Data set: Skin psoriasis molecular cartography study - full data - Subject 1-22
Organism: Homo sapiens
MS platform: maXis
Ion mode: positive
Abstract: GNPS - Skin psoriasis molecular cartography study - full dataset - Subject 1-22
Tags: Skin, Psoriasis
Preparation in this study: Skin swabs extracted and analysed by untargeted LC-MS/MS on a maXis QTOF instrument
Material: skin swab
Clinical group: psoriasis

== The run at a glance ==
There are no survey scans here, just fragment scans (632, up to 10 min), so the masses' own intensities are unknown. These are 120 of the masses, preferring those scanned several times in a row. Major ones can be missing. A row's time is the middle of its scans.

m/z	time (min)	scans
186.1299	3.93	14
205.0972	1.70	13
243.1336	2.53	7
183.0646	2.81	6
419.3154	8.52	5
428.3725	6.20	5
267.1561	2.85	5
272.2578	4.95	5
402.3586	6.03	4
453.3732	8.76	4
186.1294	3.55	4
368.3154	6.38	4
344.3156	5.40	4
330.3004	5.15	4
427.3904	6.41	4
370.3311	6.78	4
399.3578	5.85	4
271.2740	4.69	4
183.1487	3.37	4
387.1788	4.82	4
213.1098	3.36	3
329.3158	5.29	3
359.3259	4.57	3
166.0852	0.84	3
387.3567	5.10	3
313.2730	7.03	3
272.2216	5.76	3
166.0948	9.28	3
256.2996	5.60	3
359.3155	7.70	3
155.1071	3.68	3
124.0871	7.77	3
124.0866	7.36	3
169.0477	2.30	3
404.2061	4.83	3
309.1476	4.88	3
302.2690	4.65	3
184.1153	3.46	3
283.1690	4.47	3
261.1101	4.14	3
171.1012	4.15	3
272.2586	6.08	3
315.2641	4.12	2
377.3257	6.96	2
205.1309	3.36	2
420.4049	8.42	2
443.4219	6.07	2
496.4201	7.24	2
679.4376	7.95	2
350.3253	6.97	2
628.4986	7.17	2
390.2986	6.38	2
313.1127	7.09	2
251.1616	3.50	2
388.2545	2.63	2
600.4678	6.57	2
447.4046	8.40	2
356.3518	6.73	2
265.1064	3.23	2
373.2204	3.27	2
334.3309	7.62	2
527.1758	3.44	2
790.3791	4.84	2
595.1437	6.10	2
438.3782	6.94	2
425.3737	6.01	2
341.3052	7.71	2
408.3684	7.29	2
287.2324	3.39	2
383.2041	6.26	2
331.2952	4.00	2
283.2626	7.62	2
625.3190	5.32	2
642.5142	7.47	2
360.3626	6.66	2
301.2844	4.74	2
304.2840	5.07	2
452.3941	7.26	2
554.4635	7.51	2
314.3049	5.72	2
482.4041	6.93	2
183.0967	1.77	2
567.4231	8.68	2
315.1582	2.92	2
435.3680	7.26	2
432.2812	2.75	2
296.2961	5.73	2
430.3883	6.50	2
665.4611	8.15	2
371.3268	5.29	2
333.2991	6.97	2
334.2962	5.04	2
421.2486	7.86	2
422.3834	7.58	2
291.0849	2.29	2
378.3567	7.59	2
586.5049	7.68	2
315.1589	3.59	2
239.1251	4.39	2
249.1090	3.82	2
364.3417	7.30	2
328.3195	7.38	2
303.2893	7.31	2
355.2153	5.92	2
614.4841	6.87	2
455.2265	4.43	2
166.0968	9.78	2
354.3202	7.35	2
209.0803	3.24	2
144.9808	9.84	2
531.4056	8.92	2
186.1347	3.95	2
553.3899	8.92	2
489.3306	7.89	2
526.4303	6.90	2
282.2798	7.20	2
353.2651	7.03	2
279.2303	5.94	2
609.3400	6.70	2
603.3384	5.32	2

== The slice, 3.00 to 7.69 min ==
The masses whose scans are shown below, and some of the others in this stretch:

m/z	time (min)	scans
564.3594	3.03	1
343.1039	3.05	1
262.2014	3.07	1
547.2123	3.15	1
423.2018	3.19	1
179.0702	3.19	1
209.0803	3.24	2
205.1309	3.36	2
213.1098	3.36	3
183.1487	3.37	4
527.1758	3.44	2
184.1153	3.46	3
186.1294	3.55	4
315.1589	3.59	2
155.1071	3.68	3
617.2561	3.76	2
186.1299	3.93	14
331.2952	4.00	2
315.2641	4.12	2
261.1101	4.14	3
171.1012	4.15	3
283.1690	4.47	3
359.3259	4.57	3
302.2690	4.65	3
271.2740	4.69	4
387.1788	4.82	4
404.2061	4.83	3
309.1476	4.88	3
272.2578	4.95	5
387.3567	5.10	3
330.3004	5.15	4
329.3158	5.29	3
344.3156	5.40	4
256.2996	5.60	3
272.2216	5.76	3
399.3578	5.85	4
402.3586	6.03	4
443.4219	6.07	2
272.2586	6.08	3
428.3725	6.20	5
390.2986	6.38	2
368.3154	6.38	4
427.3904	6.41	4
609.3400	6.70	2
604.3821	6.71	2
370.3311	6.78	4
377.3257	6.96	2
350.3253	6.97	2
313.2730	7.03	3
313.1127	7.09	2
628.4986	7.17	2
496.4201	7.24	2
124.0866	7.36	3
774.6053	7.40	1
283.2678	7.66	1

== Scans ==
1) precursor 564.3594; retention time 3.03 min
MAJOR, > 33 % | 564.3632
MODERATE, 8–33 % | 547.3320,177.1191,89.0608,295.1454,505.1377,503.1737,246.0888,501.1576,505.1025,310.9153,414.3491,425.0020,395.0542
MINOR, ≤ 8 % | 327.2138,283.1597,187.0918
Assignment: Ion formula probably C24H54NO13+. This scan alone may not settle the call.

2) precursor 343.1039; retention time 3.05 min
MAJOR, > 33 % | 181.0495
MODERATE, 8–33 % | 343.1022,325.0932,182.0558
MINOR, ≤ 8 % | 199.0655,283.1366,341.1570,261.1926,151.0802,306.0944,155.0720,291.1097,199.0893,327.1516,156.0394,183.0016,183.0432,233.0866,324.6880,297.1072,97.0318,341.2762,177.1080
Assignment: The ion is C15H19O9+. This scan alone may not settle the call.
Assigned peaks:
  343.1022: C15H19O9+ (precursor)
  325.0932: C15H17O8+ (H2O lost)
  181.0495: C9H9O4+
Ranked candidates for C15H20O10 [M+H-H2O]+:
  COc1cc(C(=O)OCC2OC(O)C(O)C(O)C2O)cc(OC)c1O: 0.27
  Benzoic acid + 1O, 2MeO, O-Hex, COc1cc(C(=O)OC2OC(CO)C(O)C(O)C2O)cc(OC)c1O: 0.06
  something else: 0.67

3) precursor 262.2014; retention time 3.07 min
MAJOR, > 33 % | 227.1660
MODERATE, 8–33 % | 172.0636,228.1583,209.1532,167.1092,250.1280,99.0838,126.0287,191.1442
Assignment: Ion formula probably C13H28NO4+.

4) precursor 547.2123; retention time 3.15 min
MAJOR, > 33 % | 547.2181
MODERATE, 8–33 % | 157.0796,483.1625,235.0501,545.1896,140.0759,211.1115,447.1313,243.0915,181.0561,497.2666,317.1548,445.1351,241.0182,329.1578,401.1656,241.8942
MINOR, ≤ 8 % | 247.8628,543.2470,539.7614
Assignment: Ion formula probably C26H36NaO11+. This ion alone may not settle the call.

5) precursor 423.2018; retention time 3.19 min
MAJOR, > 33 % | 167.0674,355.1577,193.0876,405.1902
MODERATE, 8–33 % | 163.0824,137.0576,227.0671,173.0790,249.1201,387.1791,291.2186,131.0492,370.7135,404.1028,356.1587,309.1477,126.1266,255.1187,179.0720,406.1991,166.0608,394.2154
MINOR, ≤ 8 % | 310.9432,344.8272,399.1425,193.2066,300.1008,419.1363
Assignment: Ion formula probably C22H31O8+. This scan alone may not settle the call. Some main peaks are unassigned, so the spectrum may be mixed.

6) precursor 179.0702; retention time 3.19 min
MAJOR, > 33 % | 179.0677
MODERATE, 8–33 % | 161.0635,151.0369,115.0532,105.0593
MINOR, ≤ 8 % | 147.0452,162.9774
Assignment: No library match. No confident formula. Losses from the precursor: CH4O to 147.0452, CH2O2 + H2O to 115.0532.

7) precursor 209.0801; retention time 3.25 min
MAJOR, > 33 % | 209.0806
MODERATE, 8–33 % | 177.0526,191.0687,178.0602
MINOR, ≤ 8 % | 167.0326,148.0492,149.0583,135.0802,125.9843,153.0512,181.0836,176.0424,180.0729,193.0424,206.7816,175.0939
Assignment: The ion is C11H13O4+. This scan alone may not settle the call.

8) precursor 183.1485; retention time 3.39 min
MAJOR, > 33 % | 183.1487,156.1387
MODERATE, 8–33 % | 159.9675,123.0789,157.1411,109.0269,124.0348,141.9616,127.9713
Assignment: Ion C10H19N2O+, likely [M+H]+ of C10H18N2O; structure open. This scan alone may not settle the call.
Assigned peaks:
  183.1487: C10H19N2O+ (precursor)
  156.1387: C9H18NO+ (HCN lost)

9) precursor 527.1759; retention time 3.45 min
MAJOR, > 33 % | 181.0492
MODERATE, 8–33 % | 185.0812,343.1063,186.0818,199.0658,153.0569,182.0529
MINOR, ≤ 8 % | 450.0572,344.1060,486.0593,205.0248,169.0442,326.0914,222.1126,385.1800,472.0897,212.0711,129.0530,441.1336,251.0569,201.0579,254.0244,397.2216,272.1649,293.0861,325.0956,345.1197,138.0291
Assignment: Ion C24H31O13+, likely [M+H]+ of C24H30O13; structure open. This scan alone may not settle the call.
Assigned peaks:
  185.0812: C9H13O4+
  181.0492: C9H9O4+
Ranked candidates for C24H30O13 [M+H]+:
  COc1cc(C(=O)OCC2OC(Oc3cc(OC)c(OC)c(OC)c3)C(O)C(O)C2O)cc(OC)c1O: 0.17
  something else: 0.83

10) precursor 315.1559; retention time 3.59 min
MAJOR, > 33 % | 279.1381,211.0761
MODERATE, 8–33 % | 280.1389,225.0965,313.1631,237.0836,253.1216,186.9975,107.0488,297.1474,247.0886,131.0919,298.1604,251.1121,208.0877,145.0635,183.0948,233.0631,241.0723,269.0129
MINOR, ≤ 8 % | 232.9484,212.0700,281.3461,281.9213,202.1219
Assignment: Ion formula probably C17H24NaO4+. This ion alone may not settle the call.

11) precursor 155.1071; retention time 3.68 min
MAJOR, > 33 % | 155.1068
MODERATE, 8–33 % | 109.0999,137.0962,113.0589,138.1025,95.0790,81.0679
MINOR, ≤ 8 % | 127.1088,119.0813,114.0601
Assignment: Ion C9H15O2+, likely [M+H]+ of C9H14O2; structure open.

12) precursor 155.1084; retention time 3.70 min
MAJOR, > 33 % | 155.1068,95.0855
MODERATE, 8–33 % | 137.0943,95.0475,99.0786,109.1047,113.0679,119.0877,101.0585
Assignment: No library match. No confident formula. Losses from the precursor: 2 H2O to 119.0877. By mass alone: 95.0855 C7H11+.

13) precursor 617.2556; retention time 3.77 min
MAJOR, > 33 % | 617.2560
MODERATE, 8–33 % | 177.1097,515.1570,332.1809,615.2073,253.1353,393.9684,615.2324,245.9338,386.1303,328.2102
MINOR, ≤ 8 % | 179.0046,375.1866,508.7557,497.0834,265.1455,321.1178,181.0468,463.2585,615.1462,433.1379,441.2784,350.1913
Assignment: Ion formula probably C30H42NaO12+. This scan alone may not settle the call.

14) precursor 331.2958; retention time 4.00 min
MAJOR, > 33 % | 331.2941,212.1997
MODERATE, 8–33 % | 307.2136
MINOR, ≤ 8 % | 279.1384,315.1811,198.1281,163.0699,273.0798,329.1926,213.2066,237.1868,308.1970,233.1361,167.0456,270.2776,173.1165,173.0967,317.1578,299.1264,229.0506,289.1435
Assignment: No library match. Candidate ion formulas, none certain: C18H39N2O3+ 0.11.

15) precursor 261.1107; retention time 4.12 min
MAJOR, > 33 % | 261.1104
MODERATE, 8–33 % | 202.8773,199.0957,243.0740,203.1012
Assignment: Ion formula probably C13H18NaO4+. This scan alone may not settle the call.

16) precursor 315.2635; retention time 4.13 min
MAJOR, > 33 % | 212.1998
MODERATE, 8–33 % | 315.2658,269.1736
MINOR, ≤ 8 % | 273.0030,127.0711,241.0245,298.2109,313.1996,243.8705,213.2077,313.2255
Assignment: Ion formula probably C17H35N2O3+.
Assigned peaks:
  315.2658: C17H35N2O3+ (precursor)
  212.1998: C13H26NO+
Ranked candidates:
  2-[3-(decanoylamino)propyl-dimethylazaniumyl]acetate, CCCCCCCCCC(=O)NCCC[N+](C)(C)CC(=O)[O-] as [M+H]+: 0.11
  carboxymethyl-[3-(decanoylamino)propyl]-dimethylazanium, CCCCCCCCCC(=O)NCCC[N+](C)(C)CC(=O)O as [M]+: 0.03
  something else: 0.86

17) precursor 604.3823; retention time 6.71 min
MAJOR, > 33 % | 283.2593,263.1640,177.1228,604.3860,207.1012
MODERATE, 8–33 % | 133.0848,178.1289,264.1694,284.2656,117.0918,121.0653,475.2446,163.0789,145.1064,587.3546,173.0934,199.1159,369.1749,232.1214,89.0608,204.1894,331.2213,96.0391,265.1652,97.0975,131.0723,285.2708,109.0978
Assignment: Ion formula probably C34H54NO8+. This scan alone may not settle the call.

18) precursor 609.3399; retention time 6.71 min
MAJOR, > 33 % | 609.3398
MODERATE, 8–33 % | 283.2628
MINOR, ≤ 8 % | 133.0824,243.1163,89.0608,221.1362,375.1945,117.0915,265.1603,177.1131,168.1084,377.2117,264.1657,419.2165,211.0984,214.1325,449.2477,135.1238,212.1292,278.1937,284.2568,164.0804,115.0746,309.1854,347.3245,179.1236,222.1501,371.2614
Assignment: [M+Na]+ of C34H50O8; a weak lead is Cc1cc(CCC(=O)OCCOCCOCCOC(=O)CCc2cc(C)c(O)c(C(C)(C)C)c2)cc(C(C)(C)C)c1O or something close to it. This ion alone may not settle the call.
Assigned peaks:
  609.3398: C34H50NaO8+ (precursor)
  449.2477: C23H38NaO7+
  419.2165: C25H32NaO4+
  375.1945: C23H28NaO3+
  309.1854: C21H25O2+
  283.2628: C18H35O2+
  265.1603: C19H21O+
  243.1163: C19H15+
  117.0915: C6H13O2+
  115.0746: C6H11O2+

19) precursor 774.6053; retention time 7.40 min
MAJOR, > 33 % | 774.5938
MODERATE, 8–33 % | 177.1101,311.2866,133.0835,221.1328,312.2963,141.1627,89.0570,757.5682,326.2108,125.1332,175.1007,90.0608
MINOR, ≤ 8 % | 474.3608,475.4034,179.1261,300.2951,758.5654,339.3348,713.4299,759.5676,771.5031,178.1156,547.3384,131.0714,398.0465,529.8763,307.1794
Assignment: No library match. No confident formula. By mass alone: 141.1627 C10H21+, 125.1332 C9H17+.

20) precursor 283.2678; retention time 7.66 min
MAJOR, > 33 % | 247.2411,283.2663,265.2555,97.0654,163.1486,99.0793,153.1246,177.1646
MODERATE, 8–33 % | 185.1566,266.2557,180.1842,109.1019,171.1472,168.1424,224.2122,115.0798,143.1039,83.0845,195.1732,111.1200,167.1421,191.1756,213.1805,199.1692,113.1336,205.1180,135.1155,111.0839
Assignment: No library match. No confident formula. By mass alone: 83.0845 C6H11+.

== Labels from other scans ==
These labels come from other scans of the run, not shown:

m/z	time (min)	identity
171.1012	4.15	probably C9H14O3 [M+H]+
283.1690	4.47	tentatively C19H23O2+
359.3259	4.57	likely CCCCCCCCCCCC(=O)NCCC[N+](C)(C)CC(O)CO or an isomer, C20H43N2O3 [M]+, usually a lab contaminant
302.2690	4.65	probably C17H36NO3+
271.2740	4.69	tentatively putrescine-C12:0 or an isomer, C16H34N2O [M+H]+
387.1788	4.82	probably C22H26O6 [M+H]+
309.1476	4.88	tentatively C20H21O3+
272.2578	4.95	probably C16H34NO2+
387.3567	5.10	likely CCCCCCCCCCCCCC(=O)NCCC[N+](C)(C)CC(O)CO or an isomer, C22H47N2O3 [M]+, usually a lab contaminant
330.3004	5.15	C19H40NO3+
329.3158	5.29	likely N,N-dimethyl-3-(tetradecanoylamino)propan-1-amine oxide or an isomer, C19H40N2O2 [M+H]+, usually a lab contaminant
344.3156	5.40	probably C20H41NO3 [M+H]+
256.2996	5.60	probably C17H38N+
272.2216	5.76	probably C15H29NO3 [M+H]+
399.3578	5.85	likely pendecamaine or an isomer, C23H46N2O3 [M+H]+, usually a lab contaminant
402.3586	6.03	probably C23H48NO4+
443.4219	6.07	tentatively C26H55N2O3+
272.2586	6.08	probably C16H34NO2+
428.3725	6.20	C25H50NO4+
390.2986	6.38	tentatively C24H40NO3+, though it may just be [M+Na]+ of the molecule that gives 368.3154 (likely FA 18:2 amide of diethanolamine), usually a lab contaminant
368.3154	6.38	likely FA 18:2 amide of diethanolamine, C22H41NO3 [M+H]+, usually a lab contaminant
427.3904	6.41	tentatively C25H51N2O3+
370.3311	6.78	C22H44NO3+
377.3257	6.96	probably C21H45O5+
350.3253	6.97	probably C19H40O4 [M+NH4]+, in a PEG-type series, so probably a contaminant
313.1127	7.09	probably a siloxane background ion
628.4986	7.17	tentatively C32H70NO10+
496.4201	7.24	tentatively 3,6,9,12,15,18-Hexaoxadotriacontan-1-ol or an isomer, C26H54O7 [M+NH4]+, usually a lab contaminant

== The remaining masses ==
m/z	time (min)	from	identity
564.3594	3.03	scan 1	tentatively C24H54NO13+
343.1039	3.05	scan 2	probably C15H19O9+
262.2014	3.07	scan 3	tentatively C13H28NO4+
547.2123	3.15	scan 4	tentatively C26H36NaO11+
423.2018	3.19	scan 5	tentatively C22H31O8+ (the spectrum may be mixed)
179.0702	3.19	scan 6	unlabelled
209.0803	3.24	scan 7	probably C11H13O4+
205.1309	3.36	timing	probably [M+Na]+ of the molecule that gives 183.1487 (C10H18N2O)
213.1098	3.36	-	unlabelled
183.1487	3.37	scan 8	probably C10H18N2O [M+H]+
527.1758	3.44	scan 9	probably C24H30O13 [M+H]+
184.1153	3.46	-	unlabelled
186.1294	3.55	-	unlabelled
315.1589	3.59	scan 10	tentatively C17H24NaO4+
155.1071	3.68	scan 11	probably C9H14O2 [M+H]+
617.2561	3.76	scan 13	tentatively C30H42NaO12+
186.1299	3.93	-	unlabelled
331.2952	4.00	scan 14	unlabelled
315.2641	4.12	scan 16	tentatively C17H35N2O3+
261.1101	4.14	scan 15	tentatively C13H18NaO4+
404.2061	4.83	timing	probably [M+NH4]+ of the molecule that gives 387.1788 (C22H26O6)
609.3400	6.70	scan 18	tentatively Cc1cc(CCC(=O)OCCOCCOCCOC(=O)CCc2cc(C)c(O)c(C(C)(C)C)c2)cc(C(C)(C)C)c1O or an isomer, C34H50O8 [M+Na]+, usually a lab contaminant
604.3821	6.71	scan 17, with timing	probably [M+NH4]+ of the molecule that gives 609.3400 (C34H50O8), usually a lab contaminant
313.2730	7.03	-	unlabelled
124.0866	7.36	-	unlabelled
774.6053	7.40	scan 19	unlabelled
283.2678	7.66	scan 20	unlabelled

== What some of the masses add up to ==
- At 3.37 min, 2 masses probably come from one molecule, C10H18N2O: 183.1487 [M+H]+ and 205.1309 [M+Na]+.
- At 4.82 min, 2 masses probably come from one molecule, C22H26O6: 387.1788 [M+H]+ and 404.2061 [M+NH4]+.
- At 6.70 min, 2 masses probably come from one molecule, tentatively Cc1cc(CCC(=O)OCCOCCOCCOC(=O)CCc2cc(C)c(O)c(C(C)(C)C)c2)cc(C(C)(C)C)c1O or an isomer (C34H50O8), usually a lab contaminant: 609.3400 [M+Na]+ and 604.3821 [M+NH4]+.